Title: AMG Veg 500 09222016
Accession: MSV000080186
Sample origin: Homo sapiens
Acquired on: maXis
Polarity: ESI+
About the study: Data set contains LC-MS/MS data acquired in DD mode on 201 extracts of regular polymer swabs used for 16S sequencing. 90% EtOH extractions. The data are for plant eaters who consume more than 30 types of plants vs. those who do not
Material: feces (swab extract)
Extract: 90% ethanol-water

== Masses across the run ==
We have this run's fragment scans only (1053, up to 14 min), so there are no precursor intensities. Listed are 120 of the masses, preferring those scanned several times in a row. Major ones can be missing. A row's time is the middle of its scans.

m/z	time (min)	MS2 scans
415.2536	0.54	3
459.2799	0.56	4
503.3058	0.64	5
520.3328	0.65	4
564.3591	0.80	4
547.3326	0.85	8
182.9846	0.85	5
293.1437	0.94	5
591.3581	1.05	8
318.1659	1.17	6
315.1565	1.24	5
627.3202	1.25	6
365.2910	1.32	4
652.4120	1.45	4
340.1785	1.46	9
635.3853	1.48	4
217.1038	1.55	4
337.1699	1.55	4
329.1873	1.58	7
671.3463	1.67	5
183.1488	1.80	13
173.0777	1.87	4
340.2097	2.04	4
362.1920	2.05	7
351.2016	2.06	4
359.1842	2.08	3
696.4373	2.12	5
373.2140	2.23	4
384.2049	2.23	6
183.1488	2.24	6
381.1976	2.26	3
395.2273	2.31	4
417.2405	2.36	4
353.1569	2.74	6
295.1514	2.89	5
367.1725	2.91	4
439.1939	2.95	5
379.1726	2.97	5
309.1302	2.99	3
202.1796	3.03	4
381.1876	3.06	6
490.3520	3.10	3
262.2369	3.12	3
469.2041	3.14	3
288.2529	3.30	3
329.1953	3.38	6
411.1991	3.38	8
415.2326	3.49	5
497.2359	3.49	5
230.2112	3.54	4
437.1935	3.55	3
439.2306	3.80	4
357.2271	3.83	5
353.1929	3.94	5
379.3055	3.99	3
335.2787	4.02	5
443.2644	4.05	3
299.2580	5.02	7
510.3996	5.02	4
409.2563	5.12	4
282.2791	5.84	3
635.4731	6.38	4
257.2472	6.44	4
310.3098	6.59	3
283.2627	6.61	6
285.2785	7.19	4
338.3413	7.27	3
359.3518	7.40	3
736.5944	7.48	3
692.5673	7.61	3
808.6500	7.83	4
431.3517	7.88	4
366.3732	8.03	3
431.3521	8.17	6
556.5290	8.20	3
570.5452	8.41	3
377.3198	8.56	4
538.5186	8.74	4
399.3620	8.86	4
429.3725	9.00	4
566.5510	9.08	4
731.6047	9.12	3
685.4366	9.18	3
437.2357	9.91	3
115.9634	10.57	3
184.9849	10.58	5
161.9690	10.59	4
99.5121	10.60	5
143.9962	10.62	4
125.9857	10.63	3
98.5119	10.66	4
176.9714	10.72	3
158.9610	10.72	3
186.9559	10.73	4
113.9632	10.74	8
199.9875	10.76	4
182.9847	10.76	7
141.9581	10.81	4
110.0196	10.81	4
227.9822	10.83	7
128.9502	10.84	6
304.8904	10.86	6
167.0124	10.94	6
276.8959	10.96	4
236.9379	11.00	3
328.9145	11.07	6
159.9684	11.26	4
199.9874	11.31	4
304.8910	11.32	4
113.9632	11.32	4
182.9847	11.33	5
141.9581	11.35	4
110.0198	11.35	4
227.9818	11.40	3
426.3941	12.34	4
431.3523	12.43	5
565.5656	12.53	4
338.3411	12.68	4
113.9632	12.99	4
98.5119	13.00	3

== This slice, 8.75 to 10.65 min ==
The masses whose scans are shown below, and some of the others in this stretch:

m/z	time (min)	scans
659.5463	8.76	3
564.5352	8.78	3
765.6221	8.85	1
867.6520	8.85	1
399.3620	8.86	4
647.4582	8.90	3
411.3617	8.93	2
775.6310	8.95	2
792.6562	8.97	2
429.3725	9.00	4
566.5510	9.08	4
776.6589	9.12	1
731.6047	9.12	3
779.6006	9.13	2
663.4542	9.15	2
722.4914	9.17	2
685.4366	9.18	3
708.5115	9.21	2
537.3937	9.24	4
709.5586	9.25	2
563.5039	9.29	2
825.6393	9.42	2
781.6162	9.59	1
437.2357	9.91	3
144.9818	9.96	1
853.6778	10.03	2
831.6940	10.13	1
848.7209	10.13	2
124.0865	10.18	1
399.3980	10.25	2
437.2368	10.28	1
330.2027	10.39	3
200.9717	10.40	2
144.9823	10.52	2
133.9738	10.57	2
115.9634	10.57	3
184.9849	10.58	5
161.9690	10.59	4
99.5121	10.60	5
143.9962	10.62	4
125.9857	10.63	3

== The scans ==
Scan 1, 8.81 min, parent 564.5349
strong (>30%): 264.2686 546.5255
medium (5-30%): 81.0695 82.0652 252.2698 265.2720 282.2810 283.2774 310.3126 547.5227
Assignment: Best ion formula, uncertain: C36H70NO3+. This spectrum alone may not be enough to confirm it.
Fragment ions:
  m/z 81.0695 C6H9+
  m/z 82.0652 C5H8N+
  m/z 264.2686 C18H34N+

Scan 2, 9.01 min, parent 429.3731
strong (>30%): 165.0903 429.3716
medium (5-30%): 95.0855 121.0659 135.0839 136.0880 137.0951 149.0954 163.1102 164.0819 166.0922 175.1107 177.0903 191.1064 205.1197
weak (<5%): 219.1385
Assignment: C29H49O2+; most likely C29H48O2 as [M+H]+. No structure assigned.
Fragment ions:
  m/z 95.0855 C7H11+
  m/z 137.0951 C9H13O+
  m/z 149.0954 C10H13O+
  m/z 163.1102 C11H15O+
  m/z 164.0819 C10H12O2+•
  m/z 165.0903 C10H13O2+
  m/z 175.1107 C12H15O+
  m/z 177.0903 C11H13O2+
  m/z 191.1064 C12H15O2+
  m/z 429.3716 C29H49O2+ (precursor)

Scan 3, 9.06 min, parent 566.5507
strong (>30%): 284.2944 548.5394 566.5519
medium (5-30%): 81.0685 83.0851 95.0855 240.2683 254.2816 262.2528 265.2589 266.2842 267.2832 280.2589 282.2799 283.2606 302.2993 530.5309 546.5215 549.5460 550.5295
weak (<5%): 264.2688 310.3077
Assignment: A weak lead: Cer 36:1;O2, C36H71NO3, [M+H]+.
Fragment ions:
  m/z 83.0851 C6H11+
  m/z 95.0855 C7H11+
  m/z 240.2683 C16H34N+
  m/z 262.2528 C18H32N+
  m/z 266.2842 C18H36N+
  m/z 284.2944 C18H38NO+
  m/z 548.5394 C36H70NO2+
  m/z 566.5519 C36H72NO3+ (precursor)

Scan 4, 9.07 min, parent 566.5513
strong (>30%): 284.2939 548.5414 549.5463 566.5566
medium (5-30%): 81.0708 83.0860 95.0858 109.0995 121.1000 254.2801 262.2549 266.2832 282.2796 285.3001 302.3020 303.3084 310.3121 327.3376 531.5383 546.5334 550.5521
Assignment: Best ion formula, uncertain: C36H72NO3+. A better scan would help confirm this.

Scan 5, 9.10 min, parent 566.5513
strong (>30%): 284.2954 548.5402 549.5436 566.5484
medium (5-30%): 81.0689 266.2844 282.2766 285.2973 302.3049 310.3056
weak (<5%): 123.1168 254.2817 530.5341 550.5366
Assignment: A weak lead: Cer 36:1;O2, C36H71NO3, [M+H]+.
Fragment ions:
  m/z 81.0689 C6H9+
  m/z 123.1168 C9H15+
  m/z 302.3049 C18H40NO2+
  m/z 548.5402 C36H70NO2+
  m/z 566.5484 C36H72NO3+ (precursor)

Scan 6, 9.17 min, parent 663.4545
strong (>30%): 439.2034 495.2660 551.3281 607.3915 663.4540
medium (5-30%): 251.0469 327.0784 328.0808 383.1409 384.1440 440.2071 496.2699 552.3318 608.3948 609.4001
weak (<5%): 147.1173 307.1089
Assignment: Putatively Tris(2,4-di-tert-butylphenyl)phosphate (C42H63O4P, [M+H]+): CC(C)(C)c1ccc(OP(=O)(Oc2ccc(C(C)(C)C)cc2C(C)(C)C)Oc2ccc(C(C)(C)C)cc2C(C)(C)C)c(C(C)(C)C)c1. Belongs to Organic acids and derivatives > Organic phosphoric acids and derivatives.
Fragment ions:
  m/z 439.2034 C26H32O4P+
  m/z 495.2660 C30H40O4P+
  m/z 551.3281 C34H48O4P+
  m/z 663.4540 C42H64O4P+ (precursor)

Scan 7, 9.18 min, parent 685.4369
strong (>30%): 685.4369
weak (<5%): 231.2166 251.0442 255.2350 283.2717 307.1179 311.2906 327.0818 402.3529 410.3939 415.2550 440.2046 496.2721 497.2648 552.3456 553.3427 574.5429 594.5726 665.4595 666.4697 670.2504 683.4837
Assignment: Comes out with scan 6, and together they fit one molecule, C42H63O4P, as [M+H]+ there and [M+Na]+ here. So this ion is probably C42H63NaO4P+.

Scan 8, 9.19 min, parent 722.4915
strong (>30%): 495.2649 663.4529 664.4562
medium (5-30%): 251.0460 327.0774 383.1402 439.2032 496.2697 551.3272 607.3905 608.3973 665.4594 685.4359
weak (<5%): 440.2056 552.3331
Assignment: Best ion formula, uncertain: C44H69NO5P+.
Fragment ions:
  m/z 251.0460 C12H12O4P+
  m/z 327.0774 C18H16O4P+
  m/z 439.2032 C26H32O4P+
  m/z 495.2649 C30H40O4P+
  m/z 551.3272 C34H48O4P+
  m/z 607.3905 C38H56O4P+
  m/z 663.4529 C42H64O4P+

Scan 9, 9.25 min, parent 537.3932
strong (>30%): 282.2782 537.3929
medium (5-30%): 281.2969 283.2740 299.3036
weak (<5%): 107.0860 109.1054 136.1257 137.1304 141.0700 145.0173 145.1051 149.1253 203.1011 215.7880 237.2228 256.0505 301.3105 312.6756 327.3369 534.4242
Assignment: Best ion formula, uncertain: C35H53O4+. A better scan would help confirm this.

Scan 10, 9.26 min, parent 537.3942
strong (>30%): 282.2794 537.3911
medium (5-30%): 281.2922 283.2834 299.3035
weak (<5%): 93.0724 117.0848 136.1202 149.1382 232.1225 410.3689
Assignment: Best ion formula, uncertain: C35H53O4+. A better scan would help confirm this. Much of the strong signal is not assigned to this ion.

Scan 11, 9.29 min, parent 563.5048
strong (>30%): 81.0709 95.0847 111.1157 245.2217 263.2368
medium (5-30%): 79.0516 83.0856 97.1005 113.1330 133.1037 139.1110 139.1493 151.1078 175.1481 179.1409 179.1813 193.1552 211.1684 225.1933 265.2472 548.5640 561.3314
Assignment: Best ion formula, uncertain: C36H67O4+. A better scan would help confirm this.

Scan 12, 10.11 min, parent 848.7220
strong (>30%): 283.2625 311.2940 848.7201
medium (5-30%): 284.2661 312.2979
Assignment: Tentatively CCCCCCCCCCCCCCCCCC(=O)OCCOCCOCCOCCOCCOCCOCCOC(=O)CCCCCCCCCCCCCCC or a related isomer (C48H94O10, [M+NH4]+). Class: Glycerolipids.
Candidates for C48H94O10 [M+NH4]+, with the chance of each:
  CCCCCCCCCCCCCCCCCC(=O)OCCOCCOCCOCCOCCOCCOCCOC(=O)CCCCCCCCCCCCCCC 0.44
  something else 0.56
Fragment ions:
  m/z 283.2625 C18H35O2+
  m/z 311.2940 C20H39O2+
  m/z 848.7201 C48H98NO10+ (precursor)

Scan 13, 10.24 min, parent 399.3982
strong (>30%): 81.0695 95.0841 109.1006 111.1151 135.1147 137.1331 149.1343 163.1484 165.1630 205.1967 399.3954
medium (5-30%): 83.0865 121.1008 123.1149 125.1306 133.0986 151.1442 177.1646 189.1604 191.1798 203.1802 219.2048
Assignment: By mass alone: 165.1630 C12H21+, 121.1008 C9H13+, 109.1006 C8H13+, 81.0695 C6H9+. Formula: undetermined. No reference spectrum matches.

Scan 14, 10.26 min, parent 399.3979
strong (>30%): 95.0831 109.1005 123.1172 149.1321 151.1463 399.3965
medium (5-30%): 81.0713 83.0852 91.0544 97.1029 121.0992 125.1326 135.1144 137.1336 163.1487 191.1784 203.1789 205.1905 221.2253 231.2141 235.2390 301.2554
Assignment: By mass alone: 149.1321 C11H17+, 125.1326 C9H17+, 109.1005 C8H13+, 91.0544 C7H7+, 83.0852 C6H11+. Often a marker: 91.0544 (benzyl or tropylium); isomers are possible. Formula: undetermined. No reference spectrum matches.

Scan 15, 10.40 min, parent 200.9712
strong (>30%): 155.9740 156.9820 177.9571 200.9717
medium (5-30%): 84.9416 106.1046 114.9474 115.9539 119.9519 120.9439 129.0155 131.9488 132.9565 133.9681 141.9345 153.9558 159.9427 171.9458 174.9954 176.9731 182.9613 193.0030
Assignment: Reads as inorganic or metal-containing ion.

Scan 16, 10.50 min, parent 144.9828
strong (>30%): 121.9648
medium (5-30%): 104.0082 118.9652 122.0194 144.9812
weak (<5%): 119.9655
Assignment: Best ion formula, uncertain: C5H2N2NaS+. Much of the strong signal is not assigned to this ion.

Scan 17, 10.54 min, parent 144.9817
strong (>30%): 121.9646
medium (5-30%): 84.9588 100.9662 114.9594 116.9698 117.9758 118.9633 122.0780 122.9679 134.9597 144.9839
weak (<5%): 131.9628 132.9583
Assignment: Reads as inorganic or metal-containing ion.

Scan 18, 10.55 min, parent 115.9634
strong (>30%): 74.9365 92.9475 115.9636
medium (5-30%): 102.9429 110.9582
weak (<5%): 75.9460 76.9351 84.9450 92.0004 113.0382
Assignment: Reads as inorganic or metal-containing ion.

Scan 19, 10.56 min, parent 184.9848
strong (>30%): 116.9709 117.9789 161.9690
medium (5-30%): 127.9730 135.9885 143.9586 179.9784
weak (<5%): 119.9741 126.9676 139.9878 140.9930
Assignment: Reads as inorganic or metal-containing ion.

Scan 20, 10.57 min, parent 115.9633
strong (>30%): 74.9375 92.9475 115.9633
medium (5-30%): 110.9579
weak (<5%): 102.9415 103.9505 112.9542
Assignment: Reads as inorganic or metal-containing ion.

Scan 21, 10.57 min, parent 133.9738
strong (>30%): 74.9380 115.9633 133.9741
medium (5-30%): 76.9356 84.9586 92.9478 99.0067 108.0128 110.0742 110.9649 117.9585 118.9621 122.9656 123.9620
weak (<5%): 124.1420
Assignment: Reads as inorganic or metal-containing ion.

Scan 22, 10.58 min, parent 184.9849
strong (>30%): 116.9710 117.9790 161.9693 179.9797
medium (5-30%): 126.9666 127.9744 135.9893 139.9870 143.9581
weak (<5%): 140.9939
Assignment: Reads as inorganic or metal-containing ion.

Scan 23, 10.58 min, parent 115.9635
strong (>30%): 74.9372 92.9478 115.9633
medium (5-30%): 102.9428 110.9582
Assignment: Reads as inorganic or metal-containing ion.

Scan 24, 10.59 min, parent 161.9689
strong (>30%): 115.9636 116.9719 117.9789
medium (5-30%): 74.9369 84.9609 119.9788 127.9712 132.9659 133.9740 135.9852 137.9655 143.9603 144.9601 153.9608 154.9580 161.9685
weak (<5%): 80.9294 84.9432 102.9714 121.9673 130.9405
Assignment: Reads as inorganic or metal-containing ion.

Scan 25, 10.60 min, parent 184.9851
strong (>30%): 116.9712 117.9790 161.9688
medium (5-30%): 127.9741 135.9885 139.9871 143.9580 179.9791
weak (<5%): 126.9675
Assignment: Reads as inorganic or metal-containing ion.

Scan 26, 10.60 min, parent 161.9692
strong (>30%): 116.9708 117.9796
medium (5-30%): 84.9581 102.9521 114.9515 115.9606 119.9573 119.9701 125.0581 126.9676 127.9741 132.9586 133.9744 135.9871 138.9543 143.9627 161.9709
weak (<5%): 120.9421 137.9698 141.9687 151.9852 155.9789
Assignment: Reads as inorganic or metal-containing ion.

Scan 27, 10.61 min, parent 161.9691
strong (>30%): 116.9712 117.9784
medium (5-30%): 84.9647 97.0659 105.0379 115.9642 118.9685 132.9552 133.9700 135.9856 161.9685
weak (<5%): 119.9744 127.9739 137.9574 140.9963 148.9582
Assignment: Reads as inorganic or metal-containing ion.

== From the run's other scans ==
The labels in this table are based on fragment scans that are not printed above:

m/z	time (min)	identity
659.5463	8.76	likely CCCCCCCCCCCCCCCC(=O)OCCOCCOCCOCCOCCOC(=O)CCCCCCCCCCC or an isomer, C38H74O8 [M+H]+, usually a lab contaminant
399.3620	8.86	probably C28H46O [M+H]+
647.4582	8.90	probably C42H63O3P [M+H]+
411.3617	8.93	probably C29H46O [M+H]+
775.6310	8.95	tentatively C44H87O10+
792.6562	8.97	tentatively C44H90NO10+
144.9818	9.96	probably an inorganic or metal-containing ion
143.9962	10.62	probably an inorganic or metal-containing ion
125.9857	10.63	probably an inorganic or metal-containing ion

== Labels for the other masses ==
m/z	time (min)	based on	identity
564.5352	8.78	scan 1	tentatively C36H70NO3+
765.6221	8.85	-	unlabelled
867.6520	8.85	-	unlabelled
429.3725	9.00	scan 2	probably C29H48O2 [M+H]+
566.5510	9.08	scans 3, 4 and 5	tentatively Cer 36:1;O2, C36H71NO3 [M+H]+
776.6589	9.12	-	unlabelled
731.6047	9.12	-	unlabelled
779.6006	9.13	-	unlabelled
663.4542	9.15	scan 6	putatively Tris(2,4-di-tert-butylphenyl)phosphate, C42H63O4P [M+H]+, usually a lab contaminant
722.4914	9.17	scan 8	tentatively C44H69NO5P+
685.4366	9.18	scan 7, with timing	probably [M+Na]+ of the molecule that gives 663.4542 (putatively Tris(2,4-di-tert-butylphenyl)phosphate), usually a lab contaminant
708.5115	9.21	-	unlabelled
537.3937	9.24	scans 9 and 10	tentatively C35H53O4+
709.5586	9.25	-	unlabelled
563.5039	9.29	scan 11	tentatively C36H67O4+
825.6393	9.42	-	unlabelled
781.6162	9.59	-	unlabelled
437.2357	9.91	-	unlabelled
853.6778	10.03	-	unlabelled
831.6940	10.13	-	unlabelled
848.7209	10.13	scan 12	tentatively CCCCCCCCCCCCCCCCCC(=O)OCCOCCOCCOCCOCCOCCOCCOC(=O)CCCCCCCCCCCCCCC or an isomer, C48H94O10 [M+NH4]+, usually a lab contaminant
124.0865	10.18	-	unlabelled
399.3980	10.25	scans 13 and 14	unlabelled
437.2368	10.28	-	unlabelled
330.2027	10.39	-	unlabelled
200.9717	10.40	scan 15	probably an inorganic or metal-containing ion
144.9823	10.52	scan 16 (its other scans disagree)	tentatively C5H2N2NaS+ (the spectrum may be mixed)
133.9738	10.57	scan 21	probably an inorganic or metal-containing ion
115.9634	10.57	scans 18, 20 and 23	probably an inorganic or metal-containing ion
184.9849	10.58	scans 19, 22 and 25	probably an inorganic or metal-containing ion
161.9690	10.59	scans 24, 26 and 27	probably an inorganic or metal-containing ion
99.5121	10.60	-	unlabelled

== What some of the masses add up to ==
- At 9.15 min, 2 masses probably come from one molecule, putatively Tris(2,4-di-tert-butylphenyl)phosphate (C42H63O4P), usually a lab contaminant: 663.4542 [M+H]+ and 685.4366 [M+Na]+.